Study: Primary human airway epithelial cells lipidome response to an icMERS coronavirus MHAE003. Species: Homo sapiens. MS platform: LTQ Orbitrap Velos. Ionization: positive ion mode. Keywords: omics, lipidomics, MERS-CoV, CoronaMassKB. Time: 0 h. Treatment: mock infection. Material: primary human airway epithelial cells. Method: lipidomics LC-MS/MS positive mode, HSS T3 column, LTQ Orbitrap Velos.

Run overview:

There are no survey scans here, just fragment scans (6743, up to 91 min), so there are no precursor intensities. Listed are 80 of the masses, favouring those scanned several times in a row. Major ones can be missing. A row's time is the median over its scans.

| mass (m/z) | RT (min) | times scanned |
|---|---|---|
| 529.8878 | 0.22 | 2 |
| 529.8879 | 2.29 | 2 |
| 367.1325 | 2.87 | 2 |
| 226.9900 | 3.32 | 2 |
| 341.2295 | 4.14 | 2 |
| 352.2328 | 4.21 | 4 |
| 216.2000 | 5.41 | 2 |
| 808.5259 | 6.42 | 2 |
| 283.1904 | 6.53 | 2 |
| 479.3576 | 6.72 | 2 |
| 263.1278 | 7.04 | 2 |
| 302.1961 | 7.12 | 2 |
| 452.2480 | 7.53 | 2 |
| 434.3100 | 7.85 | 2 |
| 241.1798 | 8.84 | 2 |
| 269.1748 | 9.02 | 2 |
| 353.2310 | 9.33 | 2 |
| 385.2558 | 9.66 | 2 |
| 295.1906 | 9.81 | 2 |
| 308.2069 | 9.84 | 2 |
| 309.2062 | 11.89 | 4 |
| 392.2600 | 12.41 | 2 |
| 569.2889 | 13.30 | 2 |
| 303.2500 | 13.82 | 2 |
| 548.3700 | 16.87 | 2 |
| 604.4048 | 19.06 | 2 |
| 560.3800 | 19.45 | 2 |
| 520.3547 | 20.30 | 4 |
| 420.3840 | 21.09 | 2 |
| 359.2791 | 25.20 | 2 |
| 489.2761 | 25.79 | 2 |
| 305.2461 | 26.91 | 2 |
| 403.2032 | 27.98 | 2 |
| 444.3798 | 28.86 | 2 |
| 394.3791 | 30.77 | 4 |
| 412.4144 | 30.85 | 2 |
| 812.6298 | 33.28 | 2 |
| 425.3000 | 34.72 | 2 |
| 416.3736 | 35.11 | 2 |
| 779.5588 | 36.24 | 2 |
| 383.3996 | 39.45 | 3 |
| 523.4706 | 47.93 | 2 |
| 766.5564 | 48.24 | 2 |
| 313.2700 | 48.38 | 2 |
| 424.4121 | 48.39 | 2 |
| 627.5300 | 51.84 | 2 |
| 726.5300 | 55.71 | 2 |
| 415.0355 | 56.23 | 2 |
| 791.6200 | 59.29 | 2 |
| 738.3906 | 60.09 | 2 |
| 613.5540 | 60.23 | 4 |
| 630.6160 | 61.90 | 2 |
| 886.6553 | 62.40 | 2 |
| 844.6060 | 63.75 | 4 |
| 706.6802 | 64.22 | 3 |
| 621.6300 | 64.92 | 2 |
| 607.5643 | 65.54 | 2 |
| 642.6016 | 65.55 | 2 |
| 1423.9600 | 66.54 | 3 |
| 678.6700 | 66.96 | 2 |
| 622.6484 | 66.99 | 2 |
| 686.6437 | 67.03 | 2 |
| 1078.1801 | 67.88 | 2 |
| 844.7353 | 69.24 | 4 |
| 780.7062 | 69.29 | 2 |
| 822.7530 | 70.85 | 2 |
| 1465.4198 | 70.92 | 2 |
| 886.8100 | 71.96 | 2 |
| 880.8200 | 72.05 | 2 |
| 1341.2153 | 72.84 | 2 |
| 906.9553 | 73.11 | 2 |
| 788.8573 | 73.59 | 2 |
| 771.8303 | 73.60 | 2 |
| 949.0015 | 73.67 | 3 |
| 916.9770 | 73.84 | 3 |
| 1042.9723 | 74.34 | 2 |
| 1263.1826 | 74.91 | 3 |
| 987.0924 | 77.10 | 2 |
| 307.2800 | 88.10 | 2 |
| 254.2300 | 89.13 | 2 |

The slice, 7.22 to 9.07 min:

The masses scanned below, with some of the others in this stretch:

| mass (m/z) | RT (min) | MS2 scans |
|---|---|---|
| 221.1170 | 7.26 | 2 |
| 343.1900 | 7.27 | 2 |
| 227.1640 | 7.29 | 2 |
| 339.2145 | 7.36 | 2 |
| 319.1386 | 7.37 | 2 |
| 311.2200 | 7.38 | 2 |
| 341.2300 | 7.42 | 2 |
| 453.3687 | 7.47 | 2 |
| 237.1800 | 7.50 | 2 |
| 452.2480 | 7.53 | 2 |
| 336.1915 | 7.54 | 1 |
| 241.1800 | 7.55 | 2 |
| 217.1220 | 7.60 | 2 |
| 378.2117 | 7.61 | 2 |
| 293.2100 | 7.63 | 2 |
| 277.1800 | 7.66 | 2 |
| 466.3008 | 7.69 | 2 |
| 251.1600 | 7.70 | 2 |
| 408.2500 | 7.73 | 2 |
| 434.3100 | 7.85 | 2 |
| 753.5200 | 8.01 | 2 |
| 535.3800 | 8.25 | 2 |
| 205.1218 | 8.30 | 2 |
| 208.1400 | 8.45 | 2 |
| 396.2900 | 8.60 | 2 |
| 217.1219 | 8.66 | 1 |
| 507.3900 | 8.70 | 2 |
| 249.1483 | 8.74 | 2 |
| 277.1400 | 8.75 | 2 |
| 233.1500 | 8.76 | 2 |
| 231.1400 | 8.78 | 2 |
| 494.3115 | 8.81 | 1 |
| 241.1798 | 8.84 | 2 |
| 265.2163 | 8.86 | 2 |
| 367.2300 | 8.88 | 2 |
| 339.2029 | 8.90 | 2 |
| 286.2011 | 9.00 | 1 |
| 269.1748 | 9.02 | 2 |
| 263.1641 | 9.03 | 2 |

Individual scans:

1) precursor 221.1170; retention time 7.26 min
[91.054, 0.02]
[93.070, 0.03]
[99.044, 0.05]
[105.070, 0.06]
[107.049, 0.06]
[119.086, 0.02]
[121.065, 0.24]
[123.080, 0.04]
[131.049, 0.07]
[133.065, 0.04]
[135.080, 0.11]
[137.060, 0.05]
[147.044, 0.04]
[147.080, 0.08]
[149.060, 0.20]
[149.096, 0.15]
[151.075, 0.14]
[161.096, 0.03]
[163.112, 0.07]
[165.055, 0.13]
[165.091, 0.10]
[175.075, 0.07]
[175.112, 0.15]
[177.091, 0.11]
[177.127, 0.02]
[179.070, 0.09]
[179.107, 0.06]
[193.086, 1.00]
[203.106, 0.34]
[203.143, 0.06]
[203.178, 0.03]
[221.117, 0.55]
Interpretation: Ion formula C13H17O3+; adduct and structure open.
Fragment ions:
- m/z 99.044 C5H7O2+
- m/z 105.070 C8H9+
- m/z 107.049 C7H7O+
- m/z 121.065 C8H9O+
- m/z 131.049 C9H7O+
- m/z 133.065 C9H9O+
- m/z 135.080 C9H11O+
- m/z 137.060 C8H9O2+
- m/z 147.044 C9H7O2+
- m/z 147.080 C10H11O+
- m/z 149.060 C9H9O2+
- m/z 149.096 C10H13O+
- m/z 151.075 C9H11O2+
- m/z 163.112 C11H15O+
- m/z 165.055 C9H9O3+
- m/z 165.091 C10H13O2+
- m/z 175.075 C11H11O2+
- m/z 175.112 C12H15O+
- m/z 177.091 C11H13O2+
- m/z 179.070 C10H11O3+
- m/z 179.107 C11H15O2+
- m/z 193.086 C11H13O3+
- m/z 203.106 C13H15O2+
- m/z 221.117 C13H17O3+ precursor

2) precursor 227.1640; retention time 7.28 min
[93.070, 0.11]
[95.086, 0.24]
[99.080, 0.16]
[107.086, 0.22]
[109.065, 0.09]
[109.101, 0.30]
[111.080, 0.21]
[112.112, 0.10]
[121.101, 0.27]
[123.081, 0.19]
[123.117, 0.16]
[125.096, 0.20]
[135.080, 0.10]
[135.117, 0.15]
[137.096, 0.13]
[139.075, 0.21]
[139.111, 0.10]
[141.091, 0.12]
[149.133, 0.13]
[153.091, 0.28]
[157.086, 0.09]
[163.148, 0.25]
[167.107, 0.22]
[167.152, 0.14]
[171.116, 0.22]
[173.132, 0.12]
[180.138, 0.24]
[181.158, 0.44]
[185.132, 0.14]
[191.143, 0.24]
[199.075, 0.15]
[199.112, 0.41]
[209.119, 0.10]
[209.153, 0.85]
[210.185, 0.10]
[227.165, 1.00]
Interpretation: Likely formula C13H22O3 ([M+H]+, ion C13H23O3+).
Fragment ions:
- m/z 93.070 C7H9+
- m/z 95.086 C7H11+
- m/z 99.080 C6H11O+
- m/z 107.086 C8H11+
- m/z 109.065 C7H9O+
- m/z 109.101 C8H13+
- m/z 111.080 C7H11O+
- m/z 121.101 C9H13+
- m/z 123.081 C8H11O+
- m/z 123.117 C9H15+
- m/z 125.096 C8H13O+
- m/z 135.117 C10H15+
- m/z 137.096 C9H13O+
- m/z 139.075 C8H11O2+
- m/z 139.111 C9H15O+
- m/z 141.091 C8H13O2+
- m/z 149.133 C11H17+
- m/z 153.091 C9H13O2+
- m/z 157.086 C8H13O3+
- m/z 163.148 C12H19+
- m/z 167.107 C10H15O2+
- m/z 173.132 C13H17+
- m/z 181.158 C12H21O+
- m/z 191.143 C13H19O+
- m/z 209.153 C13H21O2+
- m/z 227.165 C13H23O3+ precursor

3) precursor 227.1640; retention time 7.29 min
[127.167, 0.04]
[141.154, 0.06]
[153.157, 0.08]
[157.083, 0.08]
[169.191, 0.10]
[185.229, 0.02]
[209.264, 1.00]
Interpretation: Ion formula C13H23O3+; adduct and structure open. A better scan would help confirm this. Some main peaks are unassigned, so the spectrum may be mixed.

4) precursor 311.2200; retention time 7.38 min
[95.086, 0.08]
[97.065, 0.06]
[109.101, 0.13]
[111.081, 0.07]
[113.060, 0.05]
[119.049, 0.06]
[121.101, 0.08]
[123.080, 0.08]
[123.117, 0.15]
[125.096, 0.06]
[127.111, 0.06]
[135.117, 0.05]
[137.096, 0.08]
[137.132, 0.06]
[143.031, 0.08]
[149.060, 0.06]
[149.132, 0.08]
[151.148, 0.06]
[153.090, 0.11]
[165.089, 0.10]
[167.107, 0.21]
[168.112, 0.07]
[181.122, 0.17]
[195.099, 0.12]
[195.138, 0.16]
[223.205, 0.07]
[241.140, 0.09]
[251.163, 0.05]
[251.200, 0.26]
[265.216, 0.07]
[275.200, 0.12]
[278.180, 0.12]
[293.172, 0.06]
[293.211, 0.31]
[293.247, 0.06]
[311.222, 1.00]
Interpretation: Best ion formula, uncertain: C18H31O4+.
Fragment ions:
- m/z 95.086 C7H11+
- m/z 97.065 C6H9O+
- m/z 109.101 C8H13+
- m/z 111.081 C7H11O+
- m/z 113.060 C6H9O2+
- m/z 119.049 C8H7O+
- m/z 121.101 C9H13+
- m/z 123.080 C8H11O+
- m/z 123.117 C9H15+
- m/z 125.096 C8H13O+
- m/z 127.111 C8H15O+
- m/z 135.117 C10H15+
- m/z 137.096 C9H13O+
- m/z 137.132 C10H17+
- m/z 149.060 C9H9O2+
- m/z 149.132 C11H17+
- m/z 151.148 C11H19+
- m/z 153.090 C9H13O2+
- m/z 167.107 C10H15O2+
- m/z 181.122 C11H17O2+
- m/z 195.138 C12H19O2+
- m/z 223.205 C15H27O+
- m/z 251.163 C15H23O3+
- m/z 251.200 C16H27O2+
- m/z 265.216 C17H29O2+
- m/z 275.200 C18H27O2+
- m/z 293.211 C18H29O3+
- m/z 311.222 C18H31O4+ precursor

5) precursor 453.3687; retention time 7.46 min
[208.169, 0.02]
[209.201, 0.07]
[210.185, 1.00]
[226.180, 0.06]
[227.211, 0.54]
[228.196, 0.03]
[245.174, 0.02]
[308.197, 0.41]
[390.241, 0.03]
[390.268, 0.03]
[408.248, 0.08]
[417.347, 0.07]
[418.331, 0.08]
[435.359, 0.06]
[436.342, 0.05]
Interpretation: Best ion formula, uncertain: C26H49N2O4+.
Fragment ions:
- m/z 209.201 C13H25N2+
- m/z 210.185 C13H24NO+
- m/z 226.180 C13H24NO2+
- m/z 227.211 C13H27N2O+
- m/z 308.197 C18H28O4+•
- m/z 417.347 C26H45N2O2+
- m/z 418.331 C26H44NO3+
- m/z 435.359 C26H47N2O3+
- m/z 436.342 C26H46NO4+

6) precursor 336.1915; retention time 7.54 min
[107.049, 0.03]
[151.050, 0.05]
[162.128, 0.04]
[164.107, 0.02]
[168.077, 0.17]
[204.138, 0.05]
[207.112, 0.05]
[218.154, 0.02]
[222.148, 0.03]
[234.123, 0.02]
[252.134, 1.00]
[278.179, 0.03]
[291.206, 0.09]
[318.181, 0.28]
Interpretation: C17H26N3O4+ fits the precursor's mass; [M+H]+ of C17H25N3O4. Structure not assigned.
Fragment ions:
- m/z 151.050 C7H7N2O2+
- m/z 168.077 C7H10N3O2+
- m/z 204.138 C13H18NO+
- m/z 207.112 C11H15N2O2+
- m/z 252.134 C12H18N3O3+
- m/z 318.181 C17H24N3O3+

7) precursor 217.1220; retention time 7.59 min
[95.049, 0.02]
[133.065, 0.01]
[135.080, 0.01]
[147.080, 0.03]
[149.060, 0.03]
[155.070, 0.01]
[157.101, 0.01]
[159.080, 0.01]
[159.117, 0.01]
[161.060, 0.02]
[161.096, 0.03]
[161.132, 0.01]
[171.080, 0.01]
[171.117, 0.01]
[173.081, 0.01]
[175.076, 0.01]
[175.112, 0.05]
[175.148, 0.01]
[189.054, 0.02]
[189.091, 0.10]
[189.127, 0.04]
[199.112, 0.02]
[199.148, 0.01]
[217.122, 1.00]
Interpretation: Ion formula C14H17O2+; adduct and structure open.
Fragment ions:
- m/z 95.049 C6H7O+
- m/z 133.065 C9H9O+
- m/z 135.080 C9H11O+
- m/z 147.080 C10H11O+
- m/z 149.060 C9H9O2+
- m/z 157.101 C12H13+
- m/z 159.080 C11H11O+
- m/z 159.117 C12H15+
- m/z 161.060 C10H9O2+
- m/z 161.096 C11H13O+
- m/z 161.132 C12H17+
- m/z 171.080 C12H11O+
- m/z 171.117 C13H15+
- m/z 175.076 C11H11O2+
- m/z 175.112 C12H15O+
- m/z 189.091 C12H13O2+
- m/z 189.127 C13H17O+
- m/z 199.112 C14H15O+
- m/z 217.122 C14H17O2+ precursor

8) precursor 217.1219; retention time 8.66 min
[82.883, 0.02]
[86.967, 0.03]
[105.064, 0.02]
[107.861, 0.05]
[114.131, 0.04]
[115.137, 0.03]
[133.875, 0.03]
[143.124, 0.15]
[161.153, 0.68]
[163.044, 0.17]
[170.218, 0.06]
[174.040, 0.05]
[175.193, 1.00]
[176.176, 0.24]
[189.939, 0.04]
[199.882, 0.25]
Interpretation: Ion formula C14H17O2+; adduct and structure open. A better scan would help confirm this. Some main peaks are unassigned, so the spectrum may be mixed.

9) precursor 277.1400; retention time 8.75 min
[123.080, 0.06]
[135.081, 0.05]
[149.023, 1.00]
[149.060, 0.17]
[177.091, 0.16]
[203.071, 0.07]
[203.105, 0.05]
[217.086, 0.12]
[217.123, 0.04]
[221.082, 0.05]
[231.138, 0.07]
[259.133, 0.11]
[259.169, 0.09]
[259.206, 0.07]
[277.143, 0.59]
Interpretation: Likely formula C16H20O4 ([M+H]+, ion C16H21O4+).
Fragment ions:
- m/z 123.080 C8H11O+
- m/z 135.081 C9H11O+
- m/z 149.023 C8H5O3+
- m/z 149.060 C9H9O2+
- m/z 177.091 C11H13O2+
- m/z 203.071 C12H11O3+
- m/z 217.086 C13H13O3+
- m/z 217.123 C14H17O2+
- m/z 221.082 C12H13O4+
- m/z 231.138 C15H19O2+
- m/z 259.133 C16H19O3+
- m/z 277.143 C16H21O4+ precursor

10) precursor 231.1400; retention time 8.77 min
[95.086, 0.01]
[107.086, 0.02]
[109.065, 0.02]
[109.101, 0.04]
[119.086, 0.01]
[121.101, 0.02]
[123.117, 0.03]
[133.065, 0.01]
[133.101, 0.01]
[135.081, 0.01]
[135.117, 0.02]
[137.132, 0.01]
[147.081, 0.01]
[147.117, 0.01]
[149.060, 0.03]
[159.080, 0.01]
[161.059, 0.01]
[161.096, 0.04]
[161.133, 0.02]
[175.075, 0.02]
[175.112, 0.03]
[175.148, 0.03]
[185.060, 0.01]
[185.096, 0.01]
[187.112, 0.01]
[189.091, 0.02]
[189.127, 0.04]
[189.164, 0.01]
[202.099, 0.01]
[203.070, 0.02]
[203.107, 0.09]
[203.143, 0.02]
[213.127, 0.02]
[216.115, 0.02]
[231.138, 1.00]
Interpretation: Ion formula C15H19O2+; adduct and structure open.
Fragment ions:
- m/z 95.086 C7H11+
- m/z 107.086 C8H11+
- m/z 109.065 C7H9O+
- m/z 109.101 C8H13+
- m/z 119.086 C9H11+
- m/z 121.101 C9H13+
- m/z 123.117 C9H15+
- m/z 133.065 C9H9O+
- m/z 133.101 C10H13+
- m/z 135.081 C9H11O+
- m/z 135.117 C10H15+
- m/z 147.081 C10H11O+
- m/z 147.117 C11H15+
- m/z 149.060 C9H9O2+
- m/z 159.080 C11H11O+
- m/z 161.059 C10H9O2+
- m/z 161.096 C11H13O+
- m/z 161.133 C12H17+
- m/z 175.075 C11H11O2+
- m/z 175.112 C12H15O+
- m/z 175.148 C13H19+
- m/z 185.096 C13H13O+
- m/z 187.112 C13H15O+
- m/z 189.091 C12H13O2+
- m/z 189.127 C13H17O+
- m/z 203.107 C13H15O2+
- m/z 203.143 C14H19O+
- m/z 213.127 C15H17O+
- m/z 216.115 C14H16O2+•
- m/z 231.138 C15H19O2+ precursor

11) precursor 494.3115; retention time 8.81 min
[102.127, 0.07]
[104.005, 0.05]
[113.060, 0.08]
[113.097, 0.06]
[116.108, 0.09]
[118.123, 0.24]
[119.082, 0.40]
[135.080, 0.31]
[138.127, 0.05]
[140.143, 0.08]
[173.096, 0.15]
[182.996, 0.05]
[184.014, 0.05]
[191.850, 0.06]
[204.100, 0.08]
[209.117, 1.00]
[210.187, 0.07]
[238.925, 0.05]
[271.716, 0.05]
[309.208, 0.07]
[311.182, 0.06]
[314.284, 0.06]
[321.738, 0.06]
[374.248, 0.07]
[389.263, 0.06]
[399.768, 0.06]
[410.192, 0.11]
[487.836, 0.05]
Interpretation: Best ion formula, uncertain: C27H44NO7+. A better scan would help confirm this.
Fragment ions:
- m/z 113.060 C6H9O2+
- m/z 135.080 C9H11O+
- m/z 173.096 C12H13O+
- m/z 209.117 C12H17O3+
- m/z 309.208 C18H29O4+
- m/z 314.284 C22H36N+
- m/z 374.248 C26H32NO+

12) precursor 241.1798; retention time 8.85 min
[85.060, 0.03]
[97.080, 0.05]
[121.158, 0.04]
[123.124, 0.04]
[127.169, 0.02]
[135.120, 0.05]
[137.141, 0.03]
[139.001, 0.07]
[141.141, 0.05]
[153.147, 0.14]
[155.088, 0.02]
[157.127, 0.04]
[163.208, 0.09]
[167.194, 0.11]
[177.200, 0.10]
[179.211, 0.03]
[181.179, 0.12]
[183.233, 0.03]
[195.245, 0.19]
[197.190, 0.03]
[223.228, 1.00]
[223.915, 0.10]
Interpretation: Ion formula C14H25O3+; adduct and structure open. A better scan would help confirm this. Some main peaks are unassigned, so the spectrum may be mixed.

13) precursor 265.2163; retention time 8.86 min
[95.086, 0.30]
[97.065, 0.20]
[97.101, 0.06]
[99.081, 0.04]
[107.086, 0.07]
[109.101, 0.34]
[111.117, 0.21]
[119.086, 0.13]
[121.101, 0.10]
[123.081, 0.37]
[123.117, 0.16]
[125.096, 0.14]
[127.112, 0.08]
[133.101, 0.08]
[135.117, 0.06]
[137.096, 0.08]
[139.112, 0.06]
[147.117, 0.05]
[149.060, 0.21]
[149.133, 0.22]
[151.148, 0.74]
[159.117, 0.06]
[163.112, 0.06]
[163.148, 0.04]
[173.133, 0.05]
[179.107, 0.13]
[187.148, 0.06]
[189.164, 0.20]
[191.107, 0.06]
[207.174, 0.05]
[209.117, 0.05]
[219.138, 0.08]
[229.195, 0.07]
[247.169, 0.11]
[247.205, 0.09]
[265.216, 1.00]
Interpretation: Ion formula C17H29O2+; adduct and structure open.
Fragment ions:
- m/z 95.086 C7H11+
- m/z 97.065 C6H9O+
- m/z 97.101 C7H13+
- m/z 99.081 C6H11O+
- m/z 107.086 C8H11+
- m/z 109.101 C8H13+
- m/z 111.117 C8H15+
- m/z 119.086 C9H11+
- m/z 121.101 C9H13+
- m/z 123.081 C8H11O+
- m/z 123.117 C9H15+
- m/z 125.096 C8H13O+
- m/z 127.112 C8H15O+
- m/z 133.101 C10H13+
- m/z 135.117 C10H15+
- m/z 137.096 C9H13O+
- m/z 139.112 C9H15O+
- m/z 147.117 C11H15+
- m/z 149.133 C11H17+
- m/z 151.148 C11H19+
- m/z 163.112 C11H15O+
- m/z 163.148 C12H19+
- m/z 179.107 C11H15O2+
- m/z 187.148 C14H19+
- m/z 189.164 C14H21+
- m/z 207.174 C14H23O+
- m/z 229.195 C17H25+
- m/z 247.205 C17H27O+
- m/z 265.216 C17H29O2+ precursor

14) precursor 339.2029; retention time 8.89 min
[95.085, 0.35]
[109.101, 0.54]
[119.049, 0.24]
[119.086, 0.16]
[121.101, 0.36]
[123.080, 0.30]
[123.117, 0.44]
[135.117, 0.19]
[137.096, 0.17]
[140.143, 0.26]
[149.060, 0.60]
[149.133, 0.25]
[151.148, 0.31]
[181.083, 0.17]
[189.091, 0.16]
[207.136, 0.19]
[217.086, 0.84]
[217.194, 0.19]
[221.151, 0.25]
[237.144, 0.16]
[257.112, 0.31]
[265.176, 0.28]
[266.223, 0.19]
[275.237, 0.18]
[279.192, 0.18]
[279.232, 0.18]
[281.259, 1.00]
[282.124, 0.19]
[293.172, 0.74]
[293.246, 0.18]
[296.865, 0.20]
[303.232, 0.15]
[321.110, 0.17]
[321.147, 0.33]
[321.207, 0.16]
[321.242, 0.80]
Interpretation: Fragments with one fitting formula: 151.148 C11H19+, 149.133 C11H17+, 140.143 C9H18N+, 137.096 C9H13O+, 135.117 C10H15+, 123.117 C9H15+, 121.101 C9H13+, 119.086 C9H11+, 109.101 C8H13+, 95.085 C7H11+.

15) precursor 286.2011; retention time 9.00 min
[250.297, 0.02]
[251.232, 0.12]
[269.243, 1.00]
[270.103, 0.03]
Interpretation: Best ion formula, uncertain: C15H28NO4+. A better scan would help confirm this. Some main peaks are unassigned, so the spectrum may be mixed.

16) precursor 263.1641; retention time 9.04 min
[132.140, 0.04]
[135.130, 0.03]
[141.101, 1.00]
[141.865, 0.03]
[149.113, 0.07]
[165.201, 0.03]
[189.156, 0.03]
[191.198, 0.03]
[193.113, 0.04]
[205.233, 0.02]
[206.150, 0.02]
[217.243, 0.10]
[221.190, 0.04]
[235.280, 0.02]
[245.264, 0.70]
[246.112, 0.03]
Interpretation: Ion formula C16H23O3+; adduct and structure open. A better scan would help confirm this. Some main peaks are unassigned, so the spectrum may be mixed.

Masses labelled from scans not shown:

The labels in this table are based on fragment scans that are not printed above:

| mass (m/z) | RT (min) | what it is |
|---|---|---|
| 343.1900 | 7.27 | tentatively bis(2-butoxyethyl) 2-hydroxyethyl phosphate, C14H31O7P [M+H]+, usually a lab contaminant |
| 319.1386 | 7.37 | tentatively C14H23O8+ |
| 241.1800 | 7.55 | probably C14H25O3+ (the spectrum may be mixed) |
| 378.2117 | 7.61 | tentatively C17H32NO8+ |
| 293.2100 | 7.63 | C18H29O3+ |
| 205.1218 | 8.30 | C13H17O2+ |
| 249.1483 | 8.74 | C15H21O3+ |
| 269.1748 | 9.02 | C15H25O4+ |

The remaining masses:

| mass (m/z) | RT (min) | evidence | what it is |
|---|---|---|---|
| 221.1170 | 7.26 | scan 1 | C13H17O3+ |
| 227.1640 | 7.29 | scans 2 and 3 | probably C13H22O3 [M+H]+ |
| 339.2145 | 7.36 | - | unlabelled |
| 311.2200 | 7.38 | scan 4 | tentatively C18H31O4+ |
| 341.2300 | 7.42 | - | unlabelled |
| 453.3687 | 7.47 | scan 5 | tentatively C26H49N2O4+ |
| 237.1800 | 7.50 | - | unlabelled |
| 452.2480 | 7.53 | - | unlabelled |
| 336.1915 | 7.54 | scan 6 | probably C17H25N3O4 [M+H]+ |
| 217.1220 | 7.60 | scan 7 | C14H17O2+ |
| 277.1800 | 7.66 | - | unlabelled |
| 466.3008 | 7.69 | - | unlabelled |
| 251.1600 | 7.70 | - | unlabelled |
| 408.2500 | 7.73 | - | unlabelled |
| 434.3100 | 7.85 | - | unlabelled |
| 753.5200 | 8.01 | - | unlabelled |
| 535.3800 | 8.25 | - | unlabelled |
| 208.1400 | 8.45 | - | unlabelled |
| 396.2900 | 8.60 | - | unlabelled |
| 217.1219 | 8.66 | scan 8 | probably C14H17O2+ (the spectrum may be mixed) |
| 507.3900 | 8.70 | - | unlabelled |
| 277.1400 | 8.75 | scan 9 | probably C16H20O4 [M+H]+ |
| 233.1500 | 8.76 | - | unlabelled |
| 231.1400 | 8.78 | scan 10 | C15H19O2+ |
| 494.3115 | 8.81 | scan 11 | tentatively C27H44NO7+ |
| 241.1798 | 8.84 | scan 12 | probably C14H25O3+ (the spectrum may be mixed) |
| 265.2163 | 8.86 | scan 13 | C17H29O2+ |
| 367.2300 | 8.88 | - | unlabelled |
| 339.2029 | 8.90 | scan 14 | unlabelled |
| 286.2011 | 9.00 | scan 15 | tentatively C15H28NO4+ (the spectrum may be mixed) |
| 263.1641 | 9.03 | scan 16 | probably C16H23O3+ (the spectrum may be mixed) |